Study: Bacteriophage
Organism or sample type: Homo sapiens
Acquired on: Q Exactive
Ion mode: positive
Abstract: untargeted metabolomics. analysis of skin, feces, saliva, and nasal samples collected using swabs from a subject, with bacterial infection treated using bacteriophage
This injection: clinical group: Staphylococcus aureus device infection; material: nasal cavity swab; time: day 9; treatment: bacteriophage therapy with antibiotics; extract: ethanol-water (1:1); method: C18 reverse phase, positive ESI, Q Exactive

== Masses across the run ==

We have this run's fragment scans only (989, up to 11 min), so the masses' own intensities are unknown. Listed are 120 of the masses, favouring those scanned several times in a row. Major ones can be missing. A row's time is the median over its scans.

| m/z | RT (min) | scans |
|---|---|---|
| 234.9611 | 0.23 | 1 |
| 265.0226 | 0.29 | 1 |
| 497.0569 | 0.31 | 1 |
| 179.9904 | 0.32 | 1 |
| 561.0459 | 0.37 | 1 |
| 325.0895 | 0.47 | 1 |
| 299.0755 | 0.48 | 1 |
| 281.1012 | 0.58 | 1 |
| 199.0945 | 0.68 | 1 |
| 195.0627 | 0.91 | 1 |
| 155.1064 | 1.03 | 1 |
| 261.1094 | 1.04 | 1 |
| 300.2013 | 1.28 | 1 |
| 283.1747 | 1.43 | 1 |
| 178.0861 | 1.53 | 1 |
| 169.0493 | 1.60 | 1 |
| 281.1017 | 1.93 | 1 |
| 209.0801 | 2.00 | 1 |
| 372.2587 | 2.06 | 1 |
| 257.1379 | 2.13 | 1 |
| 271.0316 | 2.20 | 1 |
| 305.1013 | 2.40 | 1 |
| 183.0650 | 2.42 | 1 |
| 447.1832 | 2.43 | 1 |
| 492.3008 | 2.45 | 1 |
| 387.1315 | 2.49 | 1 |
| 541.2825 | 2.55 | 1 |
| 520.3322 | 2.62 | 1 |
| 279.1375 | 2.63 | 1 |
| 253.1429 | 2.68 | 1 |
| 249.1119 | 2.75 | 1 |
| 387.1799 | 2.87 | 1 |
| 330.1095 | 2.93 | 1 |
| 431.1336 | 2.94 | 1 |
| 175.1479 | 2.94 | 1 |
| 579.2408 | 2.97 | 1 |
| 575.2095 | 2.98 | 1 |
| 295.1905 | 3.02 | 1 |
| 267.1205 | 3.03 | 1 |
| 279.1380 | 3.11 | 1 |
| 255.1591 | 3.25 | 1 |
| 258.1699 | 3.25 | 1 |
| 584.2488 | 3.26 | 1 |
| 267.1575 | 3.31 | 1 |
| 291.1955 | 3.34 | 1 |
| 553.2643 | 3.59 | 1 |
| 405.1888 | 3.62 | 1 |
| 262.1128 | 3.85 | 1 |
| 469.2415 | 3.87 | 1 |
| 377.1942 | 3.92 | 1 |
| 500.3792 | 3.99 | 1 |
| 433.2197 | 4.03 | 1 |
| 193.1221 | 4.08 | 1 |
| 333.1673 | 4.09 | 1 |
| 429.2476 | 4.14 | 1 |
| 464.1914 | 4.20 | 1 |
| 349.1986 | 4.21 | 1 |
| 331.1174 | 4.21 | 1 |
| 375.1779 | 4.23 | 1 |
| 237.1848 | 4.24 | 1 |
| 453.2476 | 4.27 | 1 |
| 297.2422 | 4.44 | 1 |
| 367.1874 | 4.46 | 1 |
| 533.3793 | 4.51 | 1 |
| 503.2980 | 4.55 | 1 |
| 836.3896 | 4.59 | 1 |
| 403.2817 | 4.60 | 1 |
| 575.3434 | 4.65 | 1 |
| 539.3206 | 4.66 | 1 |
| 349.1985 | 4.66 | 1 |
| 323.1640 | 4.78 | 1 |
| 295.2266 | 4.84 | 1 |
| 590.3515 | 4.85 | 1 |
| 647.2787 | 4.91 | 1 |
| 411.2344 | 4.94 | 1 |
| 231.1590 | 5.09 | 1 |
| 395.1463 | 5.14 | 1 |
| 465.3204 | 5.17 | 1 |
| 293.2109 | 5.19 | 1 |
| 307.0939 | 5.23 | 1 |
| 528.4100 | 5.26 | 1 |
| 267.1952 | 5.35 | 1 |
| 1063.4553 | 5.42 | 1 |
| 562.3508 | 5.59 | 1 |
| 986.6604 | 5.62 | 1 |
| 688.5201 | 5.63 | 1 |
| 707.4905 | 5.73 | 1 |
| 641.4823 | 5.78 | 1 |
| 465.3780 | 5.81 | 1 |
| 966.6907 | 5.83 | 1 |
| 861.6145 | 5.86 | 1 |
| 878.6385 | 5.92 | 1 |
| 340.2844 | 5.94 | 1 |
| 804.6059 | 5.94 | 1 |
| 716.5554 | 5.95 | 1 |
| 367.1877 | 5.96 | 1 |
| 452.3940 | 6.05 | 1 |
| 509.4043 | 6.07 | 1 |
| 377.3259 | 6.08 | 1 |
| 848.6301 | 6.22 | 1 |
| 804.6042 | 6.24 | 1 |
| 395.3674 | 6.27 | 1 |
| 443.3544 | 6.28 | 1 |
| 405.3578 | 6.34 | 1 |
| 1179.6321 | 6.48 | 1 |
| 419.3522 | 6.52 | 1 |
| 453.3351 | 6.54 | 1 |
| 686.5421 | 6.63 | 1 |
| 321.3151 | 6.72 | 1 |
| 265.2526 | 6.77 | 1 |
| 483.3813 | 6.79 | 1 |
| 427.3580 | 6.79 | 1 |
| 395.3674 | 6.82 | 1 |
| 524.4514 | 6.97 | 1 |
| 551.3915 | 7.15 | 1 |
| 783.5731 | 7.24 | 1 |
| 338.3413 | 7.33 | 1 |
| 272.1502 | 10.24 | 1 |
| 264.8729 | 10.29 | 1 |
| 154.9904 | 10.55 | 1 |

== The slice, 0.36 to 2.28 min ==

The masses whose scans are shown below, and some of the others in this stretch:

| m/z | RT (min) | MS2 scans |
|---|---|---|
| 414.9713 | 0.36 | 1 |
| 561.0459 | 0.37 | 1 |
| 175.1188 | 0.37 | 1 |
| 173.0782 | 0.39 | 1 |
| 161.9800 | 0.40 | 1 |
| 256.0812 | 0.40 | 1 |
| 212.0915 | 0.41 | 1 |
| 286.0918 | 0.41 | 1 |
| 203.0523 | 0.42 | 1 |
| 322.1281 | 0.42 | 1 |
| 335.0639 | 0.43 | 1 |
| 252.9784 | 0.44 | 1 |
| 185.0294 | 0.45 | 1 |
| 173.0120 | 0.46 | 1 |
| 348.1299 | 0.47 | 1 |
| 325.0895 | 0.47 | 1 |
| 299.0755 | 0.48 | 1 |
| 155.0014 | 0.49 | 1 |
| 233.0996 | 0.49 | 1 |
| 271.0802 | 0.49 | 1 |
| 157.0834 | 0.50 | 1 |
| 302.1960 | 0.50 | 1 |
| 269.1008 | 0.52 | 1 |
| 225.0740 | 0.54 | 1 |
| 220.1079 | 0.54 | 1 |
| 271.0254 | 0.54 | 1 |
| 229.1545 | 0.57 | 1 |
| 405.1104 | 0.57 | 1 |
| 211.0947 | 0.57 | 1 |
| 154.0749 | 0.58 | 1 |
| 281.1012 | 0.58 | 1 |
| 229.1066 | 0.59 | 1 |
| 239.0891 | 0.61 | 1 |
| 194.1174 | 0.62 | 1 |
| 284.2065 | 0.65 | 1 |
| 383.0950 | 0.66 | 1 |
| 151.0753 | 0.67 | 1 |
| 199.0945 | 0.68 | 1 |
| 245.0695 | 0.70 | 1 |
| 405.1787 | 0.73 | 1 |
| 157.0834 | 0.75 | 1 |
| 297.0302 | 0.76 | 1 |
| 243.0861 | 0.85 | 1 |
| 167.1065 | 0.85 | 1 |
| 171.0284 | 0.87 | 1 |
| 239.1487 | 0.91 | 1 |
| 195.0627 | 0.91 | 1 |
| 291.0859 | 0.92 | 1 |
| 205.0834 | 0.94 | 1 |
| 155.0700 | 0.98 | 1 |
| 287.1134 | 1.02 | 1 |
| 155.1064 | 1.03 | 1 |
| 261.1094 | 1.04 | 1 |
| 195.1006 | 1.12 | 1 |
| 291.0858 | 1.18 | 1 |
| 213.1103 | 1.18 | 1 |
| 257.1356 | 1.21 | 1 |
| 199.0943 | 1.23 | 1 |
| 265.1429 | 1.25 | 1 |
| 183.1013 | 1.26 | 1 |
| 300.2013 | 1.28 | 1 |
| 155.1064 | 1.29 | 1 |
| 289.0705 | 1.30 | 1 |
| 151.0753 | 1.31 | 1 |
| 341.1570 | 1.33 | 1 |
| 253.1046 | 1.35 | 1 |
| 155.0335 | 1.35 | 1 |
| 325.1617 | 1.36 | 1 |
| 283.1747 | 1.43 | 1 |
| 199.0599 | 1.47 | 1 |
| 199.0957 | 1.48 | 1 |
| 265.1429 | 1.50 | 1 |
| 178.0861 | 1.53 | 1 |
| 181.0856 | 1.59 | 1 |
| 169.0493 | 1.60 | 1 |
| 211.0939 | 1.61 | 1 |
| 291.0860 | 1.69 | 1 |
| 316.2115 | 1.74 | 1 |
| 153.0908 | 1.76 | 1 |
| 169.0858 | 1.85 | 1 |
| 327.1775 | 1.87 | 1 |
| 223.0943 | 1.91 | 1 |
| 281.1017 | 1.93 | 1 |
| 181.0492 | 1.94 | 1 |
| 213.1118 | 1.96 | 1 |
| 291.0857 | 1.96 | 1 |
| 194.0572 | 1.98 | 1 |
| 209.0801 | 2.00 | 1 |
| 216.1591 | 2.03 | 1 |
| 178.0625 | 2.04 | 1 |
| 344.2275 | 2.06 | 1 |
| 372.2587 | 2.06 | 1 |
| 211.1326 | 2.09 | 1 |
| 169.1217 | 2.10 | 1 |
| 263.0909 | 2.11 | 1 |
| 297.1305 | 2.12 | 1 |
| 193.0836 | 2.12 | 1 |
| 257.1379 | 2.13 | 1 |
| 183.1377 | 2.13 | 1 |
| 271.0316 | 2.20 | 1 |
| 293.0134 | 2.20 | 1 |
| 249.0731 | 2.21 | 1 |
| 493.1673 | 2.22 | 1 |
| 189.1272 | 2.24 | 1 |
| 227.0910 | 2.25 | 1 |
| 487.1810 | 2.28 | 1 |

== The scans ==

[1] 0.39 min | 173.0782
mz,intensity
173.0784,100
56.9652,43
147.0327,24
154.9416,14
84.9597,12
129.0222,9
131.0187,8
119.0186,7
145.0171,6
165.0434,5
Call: Best ion formula, uncertain: C6H14NaO4+.

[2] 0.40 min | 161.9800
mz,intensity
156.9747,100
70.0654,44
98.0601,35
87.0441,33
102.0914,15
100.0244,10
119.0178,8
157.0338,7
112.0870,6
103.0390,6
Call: Formula: undetermined. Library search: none.

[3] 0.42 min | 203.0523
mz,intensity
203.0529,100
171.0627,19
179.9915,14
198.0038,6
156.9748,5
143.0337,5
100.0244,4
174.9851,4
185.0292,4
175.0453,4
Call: Best ion formula, uncertain: C6H12NaO6+. A better scan would help confirm this.

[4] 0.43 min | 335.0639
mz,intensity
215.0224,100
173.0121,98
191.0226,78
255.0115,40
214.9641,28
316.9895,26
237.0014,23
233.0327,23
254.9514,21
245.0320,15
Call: Mass differences fit C6H10O5 to 173.0121. Formula: undetermined. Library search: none.

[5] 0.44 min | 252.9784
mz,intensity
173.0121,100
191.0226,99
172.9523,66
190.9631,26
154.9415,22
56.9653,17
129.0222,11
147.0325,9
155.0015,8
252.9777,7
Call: Likely metal adduct ion.

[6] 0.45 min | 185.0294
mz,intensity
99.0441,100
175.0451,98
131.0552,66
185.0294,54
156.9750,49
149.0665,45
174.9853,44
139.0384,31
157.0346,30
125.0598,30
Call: Mass differences fit CO to 157.0346. Formula: undetermined. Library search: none.

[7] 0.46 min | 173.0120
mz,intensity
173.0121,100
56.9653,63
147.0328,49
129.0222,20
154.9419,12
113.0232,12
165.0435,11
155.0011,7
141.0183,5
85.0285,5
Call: Probably not a sample metabolite as such: calcium adduct ion, CaC5H9O4+.

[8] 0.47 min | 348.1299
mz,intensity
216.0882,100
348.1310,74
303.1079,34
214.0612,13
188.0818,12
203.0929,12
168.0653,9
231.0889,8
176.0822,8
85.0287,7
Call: Mass differences fit CH3NO to 303.1079, C5H8O4 to 216.0882. Tentatively Kinetin Riboside, OCC1OC(n2cnc3c(NCc4ccco4)ncnc32)C(O)C1O (C15H17N5O5, [M+H]+).
Ranked candidates for C15H17N5O5 [M+H]+: Kinetin Riboside, OCC1OC(n2cnc3c(NCc4ccco4)ncnc32)C(O)C1O (0.66); none of these (0.34)

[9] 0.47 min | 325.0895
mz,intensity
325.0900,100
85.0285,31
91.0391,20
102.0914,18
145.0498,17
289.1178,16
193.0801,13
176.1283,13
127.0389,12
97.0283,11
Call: Small ions: 145.0498 C6H9O4+, 127.0389 C6H7O3+, 102.0914 C5H12NO+, 91.0391 C3H7O3+, 85.0285 C4H5O2+. Formula: undetermined. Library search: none.

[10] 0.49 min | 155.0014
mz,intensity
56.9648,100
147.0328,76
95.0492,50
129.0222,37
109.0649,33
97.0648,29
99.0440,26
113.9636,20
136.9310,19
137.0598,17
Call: Probably not a sample metabolite as such: calcium adduct ion, CaC5H7O3+.

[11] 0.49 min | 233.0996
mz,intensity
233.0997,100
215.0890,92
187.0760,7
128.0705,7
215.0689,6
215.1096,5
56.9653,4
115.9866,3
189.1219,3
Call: Mass differences fit H2O to 215.0890. Best ion formula, uncertain: C8H18NaO6+. A better scan would help confirm this.

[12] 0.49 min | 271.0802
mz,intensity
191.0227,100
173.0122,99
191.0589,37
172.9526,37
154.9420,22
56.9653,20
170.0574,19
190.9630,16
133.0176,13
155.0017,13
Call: Formula: undetermined. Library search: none.

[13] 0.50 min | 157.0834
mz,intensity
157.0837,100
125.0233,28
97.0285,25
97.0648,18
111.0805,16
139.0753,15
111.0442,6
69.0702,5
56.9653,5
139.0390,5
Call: Best ion formula, uncertain: C6H14NaO3+. This spectrum alone may not be enough to confirm it.

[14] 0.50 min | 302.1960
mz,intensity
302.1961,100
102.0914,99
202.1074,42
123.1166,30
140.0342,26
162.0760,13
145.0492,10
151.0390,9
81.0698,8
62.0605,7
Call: [M+H]+ of C15H27NO5; a weak lead is CC1(C)CC(OC(=O)CCC(=O)O)CC(C)(C)N1CCO or something close to it.

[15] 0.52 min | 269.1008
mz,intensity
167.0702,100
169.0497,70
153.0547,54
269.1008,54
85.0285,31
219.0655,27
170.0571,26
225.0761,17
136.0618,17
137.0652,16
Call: Small ions: 169.0497 C8H9O4+, 167.0702 C9H11O3+, 153.0547 C8H9O3+, 136.0618 C5H6N5+, 85.0285 C4H5O2+. Formula: undetermined. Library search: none.

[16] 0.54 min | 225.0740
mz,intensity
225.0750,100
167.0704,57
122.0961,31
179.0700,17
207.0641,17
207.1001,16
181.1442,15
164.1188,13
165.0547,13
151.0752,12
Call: Mass differences fit H2O to 207.0641. Best ion formula, uncertain: C9H14NaO5+. Another ion of the same compound would help confirm this.

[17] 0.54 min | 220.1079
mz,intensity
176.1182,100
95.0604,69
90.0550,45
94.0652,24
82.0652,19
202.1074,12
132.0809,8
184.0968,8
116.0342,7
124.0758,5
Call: Mass differences fit CO2 to 176.1182. C11H14N3O2+; most likely C11H13N3O2 as [M+H]+. No structure assigned.

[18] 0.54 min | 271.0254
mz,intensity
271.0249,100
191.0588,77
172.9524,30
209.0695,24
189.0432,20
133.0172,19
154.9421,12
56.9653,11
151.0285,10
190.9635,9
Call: Mass differences fit HPO3 to 191.0588. Formula: undetermined. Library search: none.

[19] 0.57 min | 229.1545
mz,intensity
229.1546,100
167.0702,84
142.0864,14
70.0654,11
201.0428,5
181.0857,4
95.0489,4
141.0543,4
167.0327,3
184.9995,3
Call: Composition C11H21N2O3+; not identified further. A better scan would help confirm this.

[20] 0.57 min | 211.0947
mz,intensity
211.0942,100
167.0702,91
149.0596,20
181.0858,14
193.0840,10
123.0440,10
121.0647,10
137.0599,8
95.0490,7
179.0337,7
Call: Mass differences fit H2O to 193.0840. Small ions: 137.0599 C8H9O2+, 123.0440 C7H7O2+, 121.0647 C8H9O+, 95.0490 C6H7O+. Formula: undetermined. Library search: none.

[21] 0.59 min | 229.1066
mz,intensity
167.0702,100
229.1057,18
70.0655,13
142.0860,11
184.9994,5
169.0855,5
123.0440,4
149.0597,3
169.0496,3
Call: Small ions: 167.0702 C9H11O3+, 70.0655 C4H8N+. Formula: undetermined. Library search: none.

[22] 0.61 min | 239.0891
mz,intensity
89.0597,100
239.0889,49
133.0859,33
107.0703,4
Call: C10H16NaO5+; most likely C10H16O5 as [M+Na]+. No structure assigned. A better scan would help confirm this.

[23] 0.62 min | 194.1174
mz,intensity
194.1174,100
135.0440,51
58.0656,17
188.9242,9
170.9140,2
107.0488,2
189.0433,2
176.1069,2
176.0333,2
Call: Mass differences fit C3H9N to 135.0440. C11H16NO2+; most likely C11H16NO2 as [M]+. No structure assigned.
Ranked candidates for C11H16NO2 [M]+: (4-carboxyphenyl)methyl-trimethylazanium, C[N+](C)(C)Cc1ccc(C(=O)O)cc1 (0.50); (3-carboxyphenyl)methyl-trimethylazanium, C[N+](C)(C)Cc1cccc(C(=O)O)c1 (0.06); none of these (0.44)

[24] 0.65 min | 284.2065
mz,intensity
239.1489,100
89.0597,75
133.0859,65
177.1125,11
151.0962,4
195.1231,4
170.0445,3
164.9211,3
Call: Mass differences fit C2H7N to 239.1489. Tentatively 3,6,9,12,15-Pentaoxaheptadecan-1-ol, CCOCCOCCOCCOCCOCCO (C12H26O6, [M+NH4]+). Likely class: Organooxygen compounds.
Ranked candidates for C12H26O6 [M+NH4]+: 3,6,9,12,15-Pentaoxaheptadecan-1-ol, CCOCCOCCOCCOCCOCCO (0.54); none of these (0.46)

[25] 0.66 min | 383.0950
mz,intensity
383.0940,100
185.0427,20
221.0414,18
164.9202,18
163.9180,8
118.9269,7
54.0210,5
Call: Mass differences fit C6H10O5 to 221.0414. C15H20NaO10+; most likely C15H20O10 as [M+Na]+. No structure assigned. A better scan would help confirm this.
Ranked candidates for C15H20O10 [M+Na]+: Benzoic acid + 1O, 2MeO, O-Hex, COc1cc(C(=O)OC2OC(CO)C(O)C(O)C2O)cc(OC)c1O (0.06); Glucosyringic acid, COc1cc(C(=O)O)cc(OC)c1OC1OC(CO)C(O)C(O)C1O (0.06); COc1cc(C(=O)OC2OC(CO)C(O)C(O)C2O)cc(O)c1OC (0.06); COc1cc(C(=O)O)c(OC)cc1OC1OC(CO)C(O)C(O)C1O (in silico) (0.03); none of these (0.79)

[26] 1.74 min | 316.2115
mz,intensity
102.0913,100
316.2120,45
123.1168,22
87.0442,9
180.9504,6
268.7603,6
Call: Best ion formula, uncertain: C16H30NO5+.
Ranked candidates for C16H29NO5 [M+H]+: COC(=O)CCC(=O)OCCN1C(C)(C)CC(O)CC1(C)C (0.26); none of these (0.74)

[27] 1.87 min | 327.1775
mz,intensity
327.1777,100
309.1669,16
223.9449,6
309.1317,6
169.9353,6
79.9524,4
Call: Mass differences fit H2O to 309.1669. Best ion formula, uncertain: C15H28NaO6+.

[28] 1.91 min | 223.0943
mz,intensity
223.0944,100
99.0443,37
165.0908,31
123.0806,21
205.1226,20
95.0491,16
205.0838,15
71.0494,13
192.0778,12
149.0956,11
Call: Mass differences fit H2O to 205.0838. C10H16NaO4+; most likely C10H16O4 as [M+Na]+. No structure assigned.

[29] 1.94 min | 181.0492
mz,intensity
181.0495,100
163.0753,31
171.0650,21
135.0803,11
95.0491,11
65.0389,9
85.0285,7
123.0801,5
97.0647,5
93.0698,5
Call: Mass differences fit C3H2O3 to 95.0491. Composition C9H9O4+; not identified further.

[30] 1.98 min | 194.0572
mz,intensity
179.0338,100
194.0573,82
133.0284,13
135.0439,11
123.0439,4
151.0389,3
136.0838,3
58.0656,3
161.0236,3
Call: Probably not a sample metabolite as such: calcium adduct ion, CaC4H14N2O4+.

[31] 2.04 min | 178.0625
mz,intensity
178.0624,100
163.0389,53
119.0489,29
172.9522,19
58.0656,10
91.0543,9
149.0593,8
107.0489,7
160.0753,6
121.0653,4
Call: Probably not a sample metabolite as such: calcium adduct ion, CaC4H14N2O3+.

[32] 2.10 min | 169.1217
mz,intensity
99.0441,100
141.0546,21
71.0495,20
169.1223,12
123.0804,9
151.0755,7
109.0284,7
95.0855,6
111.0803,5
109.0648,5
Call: C10H17O2+; most likely C10H16O2 as [M+H]+. No structure assigned.

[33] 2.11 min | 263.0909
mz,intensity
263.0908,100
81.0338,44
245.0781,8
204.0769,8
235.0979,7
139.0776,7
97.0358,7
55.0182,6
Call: Composition C14H15O5+; not identified further. A better scan would help confirm this.

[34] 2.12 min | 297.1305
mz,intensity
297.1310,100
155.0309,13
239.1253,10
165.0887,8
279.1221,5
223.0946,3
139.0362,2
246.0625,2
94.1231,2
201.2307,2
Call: Mass differences fit C5H8O4 to 165.0887. C13H22NaO6+; most likely C13H22O6 as [M+Na]+. No structure assigned.

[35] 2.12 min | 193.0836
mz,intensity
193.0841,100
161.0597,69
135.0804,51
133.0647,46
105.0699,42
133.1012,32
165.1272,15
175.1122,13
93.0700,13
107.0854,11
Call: Best ion formula, uncertain: C9H14NaO3+. A better scan would help confirm this.

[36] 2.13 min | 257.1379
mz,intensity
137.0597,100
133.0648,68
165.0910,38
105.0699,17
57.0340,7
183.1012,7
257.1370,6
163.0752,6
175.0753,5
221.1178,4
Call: Tentatively 2-[4-(3-Hydroxypropyl)-2-methoxyphenoxy]-1,3-propanediol, COc1cc(CCCO)ccc1OC(CO)CO (C13H20O5, [M+H]+).
Ranked candidates for C13H20O5 [M+H]+: 2-[4-(3-Hydroxypropyl)-2-methoxyphenoxy]-1,3-propanediol, COc1cc(CCCO)ccc1OC(CO)CO (0.65); none of these (0.35)

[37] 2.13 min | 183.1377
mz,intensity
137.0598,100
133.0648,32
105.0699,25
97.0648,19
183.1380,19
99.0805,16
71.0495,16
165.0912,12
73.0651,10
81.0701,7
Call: C11H19O2+; most likely C11H18O2 as [M+H]+. No structure assigned. Some main peaks are unassigned, so the spectrum may be mixed.

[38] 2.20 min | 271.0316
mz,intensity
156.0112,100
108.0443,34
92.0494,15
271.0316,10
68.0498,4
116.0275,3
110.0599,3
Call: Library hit: sulfamethizole; C9H10N4O2S2; [M+H]+; Cc1nnc(NS(=O)(=O)c2ccc(N)cc2)s1.

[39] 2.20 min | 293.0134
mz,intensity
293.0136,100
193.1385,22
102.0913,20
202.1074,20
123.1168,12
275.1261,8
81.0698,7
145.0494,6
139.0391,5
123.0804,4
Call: Elutes with scan 38, and together they fit one molecule, C9H10N4O2S2, as [M+H]+ there and [M+Na]+ here. That would make the ion C9H10N4NaO2S2+.

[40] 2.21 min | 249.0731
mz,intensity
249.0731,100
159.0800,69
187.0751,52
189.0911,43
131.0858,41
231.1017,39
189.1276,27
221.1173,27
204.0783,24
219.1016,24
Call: Best ion formula, uncertain: C11H14NaO5+. Another ion of the same compound would help confirm this.

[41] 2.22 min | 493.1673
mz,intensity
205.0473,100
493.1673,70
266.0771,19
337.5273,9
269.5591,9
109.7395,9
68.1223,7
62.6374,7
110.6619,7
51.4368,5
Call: C22H30NaO11+; most likely C22H30O11 as [M+Na]+. No structure assigned.
Ranked candidates for C22H30O11 [M+Na]+: COc1cc(C(O)C(CO)Oc2c(OC)cc(C(O)C(O)CO)cc2OC)cc(OC)c1O (in silico) (0.17); none of these (0.83)

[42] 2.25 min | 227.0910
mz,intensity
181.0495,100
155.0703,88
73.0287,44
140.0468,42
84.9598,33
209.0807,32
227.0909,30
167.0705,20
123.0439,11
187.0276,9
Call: Mass differences fit H2O to 209.0807, C2H6O to 181.0495, C2H4O2 to 167.0705. [M+H]+ of C11H14O5, probably COc1cc(C(=O)CCO)cc(OC)c1O.
Ranked candidates for C11H14O5 [M+H]+: COc1cc(C(=O)CCO)cc(OC)c1O (0.71); none of these (0.29)

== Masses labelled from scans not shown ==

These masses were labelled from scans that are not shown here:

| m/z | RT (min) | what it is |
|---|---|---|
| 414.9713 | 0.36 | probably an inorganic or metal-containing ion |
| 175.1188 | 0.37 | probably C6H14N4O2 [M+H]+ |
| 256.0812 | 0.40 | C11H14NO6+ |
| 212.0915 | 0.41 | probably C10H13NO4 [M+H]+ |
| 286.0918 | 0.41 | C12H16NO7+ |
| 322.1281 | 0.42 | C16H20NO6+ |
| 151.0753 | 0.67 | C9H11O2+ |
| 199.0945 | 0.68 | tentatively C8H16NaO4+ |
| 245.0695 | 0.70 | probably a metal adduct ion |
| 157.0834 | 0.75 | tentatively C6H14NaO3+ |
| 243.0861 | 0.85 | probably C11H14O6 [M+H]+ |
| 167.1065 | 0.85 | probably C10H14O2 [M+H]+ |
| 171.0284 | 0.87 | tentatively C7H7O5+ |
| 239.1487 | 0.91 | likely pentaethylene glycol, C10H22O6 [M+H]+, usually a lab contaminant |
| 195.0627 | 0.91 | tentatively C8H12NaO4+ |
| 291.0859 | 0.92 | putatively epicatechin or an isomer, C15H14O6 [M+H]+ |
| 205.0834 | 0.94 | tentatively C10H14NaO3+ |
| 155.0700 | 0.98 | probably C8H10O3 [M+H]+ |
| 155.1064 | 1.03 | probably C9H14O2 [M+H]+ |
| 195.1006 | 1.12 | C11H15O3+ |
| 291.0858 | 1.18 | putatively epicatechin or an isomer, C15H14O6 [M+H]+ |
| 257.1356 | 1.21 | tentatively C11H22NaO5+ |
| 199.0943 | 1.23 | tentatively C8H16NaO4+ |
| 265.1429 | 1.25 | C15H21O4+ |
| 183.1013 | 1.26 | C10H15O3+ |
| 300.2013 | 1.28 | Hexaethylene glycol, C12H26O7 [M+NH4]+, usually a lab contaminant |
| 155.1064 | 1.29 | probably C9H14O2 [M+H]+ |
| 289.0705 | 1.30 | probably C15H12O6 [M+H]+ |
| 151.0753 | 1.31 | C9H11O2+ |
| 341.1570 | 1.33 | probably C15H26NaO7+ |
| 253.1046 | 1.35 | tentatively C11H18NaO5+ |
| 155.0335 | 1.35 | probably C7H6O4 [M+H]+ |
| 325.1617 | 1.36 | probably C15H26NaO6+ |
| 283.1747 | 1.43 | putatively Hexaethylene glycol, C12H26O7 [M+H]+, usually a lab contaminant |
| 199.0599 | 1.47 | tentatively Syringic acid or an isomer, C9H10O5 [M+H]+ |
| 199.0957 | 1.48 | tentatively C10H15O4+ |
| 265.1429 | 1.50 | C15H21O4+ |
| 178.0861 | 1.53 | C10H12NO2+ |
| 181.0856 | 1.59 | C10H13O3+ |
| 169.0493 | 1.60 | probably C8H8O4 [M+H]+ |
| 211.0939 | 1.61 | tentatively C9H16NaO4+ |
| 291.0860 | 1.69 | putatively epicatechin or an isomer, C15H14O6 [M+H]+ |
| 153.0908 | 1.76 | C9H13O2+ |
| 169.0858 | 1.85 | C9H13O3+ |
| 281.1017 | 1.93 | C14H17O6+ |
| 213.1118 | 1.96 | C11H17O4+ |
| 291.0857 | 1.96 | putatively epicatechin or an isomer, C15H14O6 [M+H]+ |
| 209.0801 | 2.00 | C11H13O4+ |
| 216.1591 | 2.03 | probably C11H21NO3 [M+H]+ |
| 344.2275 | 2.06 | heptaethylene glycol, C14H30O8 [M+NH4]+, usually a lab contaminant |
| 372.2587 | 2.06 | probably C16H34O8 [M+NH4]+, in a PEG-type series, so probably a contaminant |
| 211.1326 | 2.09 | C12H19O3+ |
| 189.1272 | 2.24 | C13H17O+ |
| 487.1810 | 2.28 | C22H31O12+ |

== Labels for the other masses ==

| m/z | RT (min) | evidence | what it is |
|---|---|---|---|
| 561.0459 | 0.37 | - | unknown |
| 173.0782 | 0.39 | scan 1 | tentatively C6H14NaO4+ |
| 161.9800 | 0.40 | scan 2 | unknown |
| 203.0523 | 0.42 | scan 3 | tentatively C6H12NaO6+ |
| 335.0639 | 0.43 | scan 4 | unknown |
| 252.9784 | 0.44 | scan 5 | probably a metal adduct ion |
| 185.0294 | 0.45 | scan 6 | unknown |
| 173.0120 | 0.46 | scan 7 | probably a calcium adduct ion |
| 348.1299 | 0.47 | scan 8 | tentatively Kinetin Riboside, C15H17N5O5 [M+H]+ |
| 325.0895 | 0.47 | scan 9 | unknown |
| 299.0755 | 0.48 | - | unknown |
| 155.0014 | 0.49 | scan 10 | probably a calcium adduct ion |
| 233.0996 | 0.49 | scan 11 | tentatively C8H18NaO6+ |
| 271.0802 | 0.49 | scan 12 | unknown |
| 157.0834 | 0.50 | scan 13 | tentatively C6H14NaO3+ |
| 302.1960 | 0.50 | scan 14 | tentatively CC1(C)CC(OC(=O)CCC(=O)O)CC(C)(C)N1CCO or an isomer, C15H27NO5 [M+H]+, usually a lab contaminant |
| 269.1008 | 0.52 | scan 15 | unknown |
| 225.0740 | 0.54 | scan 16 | tentatively C9H14NaO5+ |
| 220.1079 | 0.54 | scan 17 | probably C11H13N3O2 [M+H]+ |
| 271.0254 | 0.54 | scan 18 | unknown |
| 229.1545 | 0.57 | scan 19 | probably C11H21N2O3+ |
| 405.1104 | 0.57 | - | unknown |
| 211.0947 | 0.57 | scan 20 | unknown |
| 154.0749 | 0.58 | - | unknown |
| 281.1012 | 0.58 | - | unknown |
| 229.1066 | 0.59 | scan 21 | unknown |
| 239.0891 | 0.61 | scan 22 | probably C10H16O5 [M+Na]+ |
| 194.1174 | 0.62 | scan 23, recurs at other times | probably C11H16NO2 [M]+ (perhaps background, or a peak's tail) |
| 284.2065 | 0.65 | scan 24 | tentatively 3,6,9,12,15-Pentaoxaheptadecan-1-ol, C12H26O6 [M+NH4]+, usually a lab contaminant |
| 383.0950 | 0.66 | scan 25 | probably C15H20O10 [M+Na]+ |
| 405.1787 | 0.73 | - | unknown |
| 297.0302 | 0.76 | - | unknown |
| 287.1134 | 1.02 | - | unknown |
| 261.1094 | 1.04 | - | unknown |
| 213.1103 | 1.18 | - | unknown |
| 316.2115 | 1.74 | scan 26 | tentatively C16H30NO5+ |
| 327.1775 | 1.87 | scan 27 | tentatively C15H28NaO6+ |
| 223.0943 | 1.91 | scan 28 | probably C10H16O4 [M+Na]+ |
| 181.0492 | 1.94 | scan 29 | probably C9H9O4+ |
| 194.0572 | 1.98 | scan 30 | probably a calcium adduct ion |
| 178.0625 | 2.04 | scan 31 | probably a calcium adduct ion |
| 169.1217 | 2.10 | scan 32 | probably C10H16O2 [M+H]+ |
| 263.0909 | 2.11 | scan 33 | probably C14H15O5+ |
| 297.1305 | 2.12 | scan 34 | probably C13H22O6 [M+Na]+ |
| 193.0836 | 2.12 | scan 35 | tentatively C9H14NaO3+ |
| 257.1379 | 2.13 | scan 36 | tentatively 2-[4-(3-Hydroxypropyl)-2-methoxyphenoxy]-1,3-propanediol, C13H20O5 [M+H]+ |
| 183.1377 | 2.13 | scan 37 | probably C11H18O2 [M+H]+ (the spectrum may be mixed) |
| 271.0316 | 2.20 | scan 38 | putatively sulfamethizole, C9H10N4O2S2 [M+H]+, often an added standard |
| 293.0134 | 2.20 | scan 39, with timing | probably [M+Na]+ of the molecule that gives 271.0316 (putatively sulfamethizole), often an added standard |
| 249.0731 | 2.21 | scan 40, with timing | probably [M+Na]+ of the molecule that gives 227.0910 (likely COc1cc(C(=O)CCO)cc(OC)c1O) |
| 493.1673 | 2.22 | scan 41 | probably C22H30O11 [M+Na]+ |
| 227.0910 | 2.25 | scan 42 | likely COc1cc(C(=O)CCO)cc(OC)c1O, C11H14O5 [M+H]+ |

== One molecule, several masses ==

- At 2.20 min, 2 masses probably come from one molecule, putatively sulfamethizole (C9H10N4O2S2), often an added standard: 271.0316 [M+H]+ and 293.0134 [M+Na]+.
- At 2.25 min, 2 masses probably come from one molecule, likely COc1cc(C(=O)CCO)cc(OC)c1O (C11H14O5): 227.0910 [M+H]+ and 249.0731 [M+Na]+.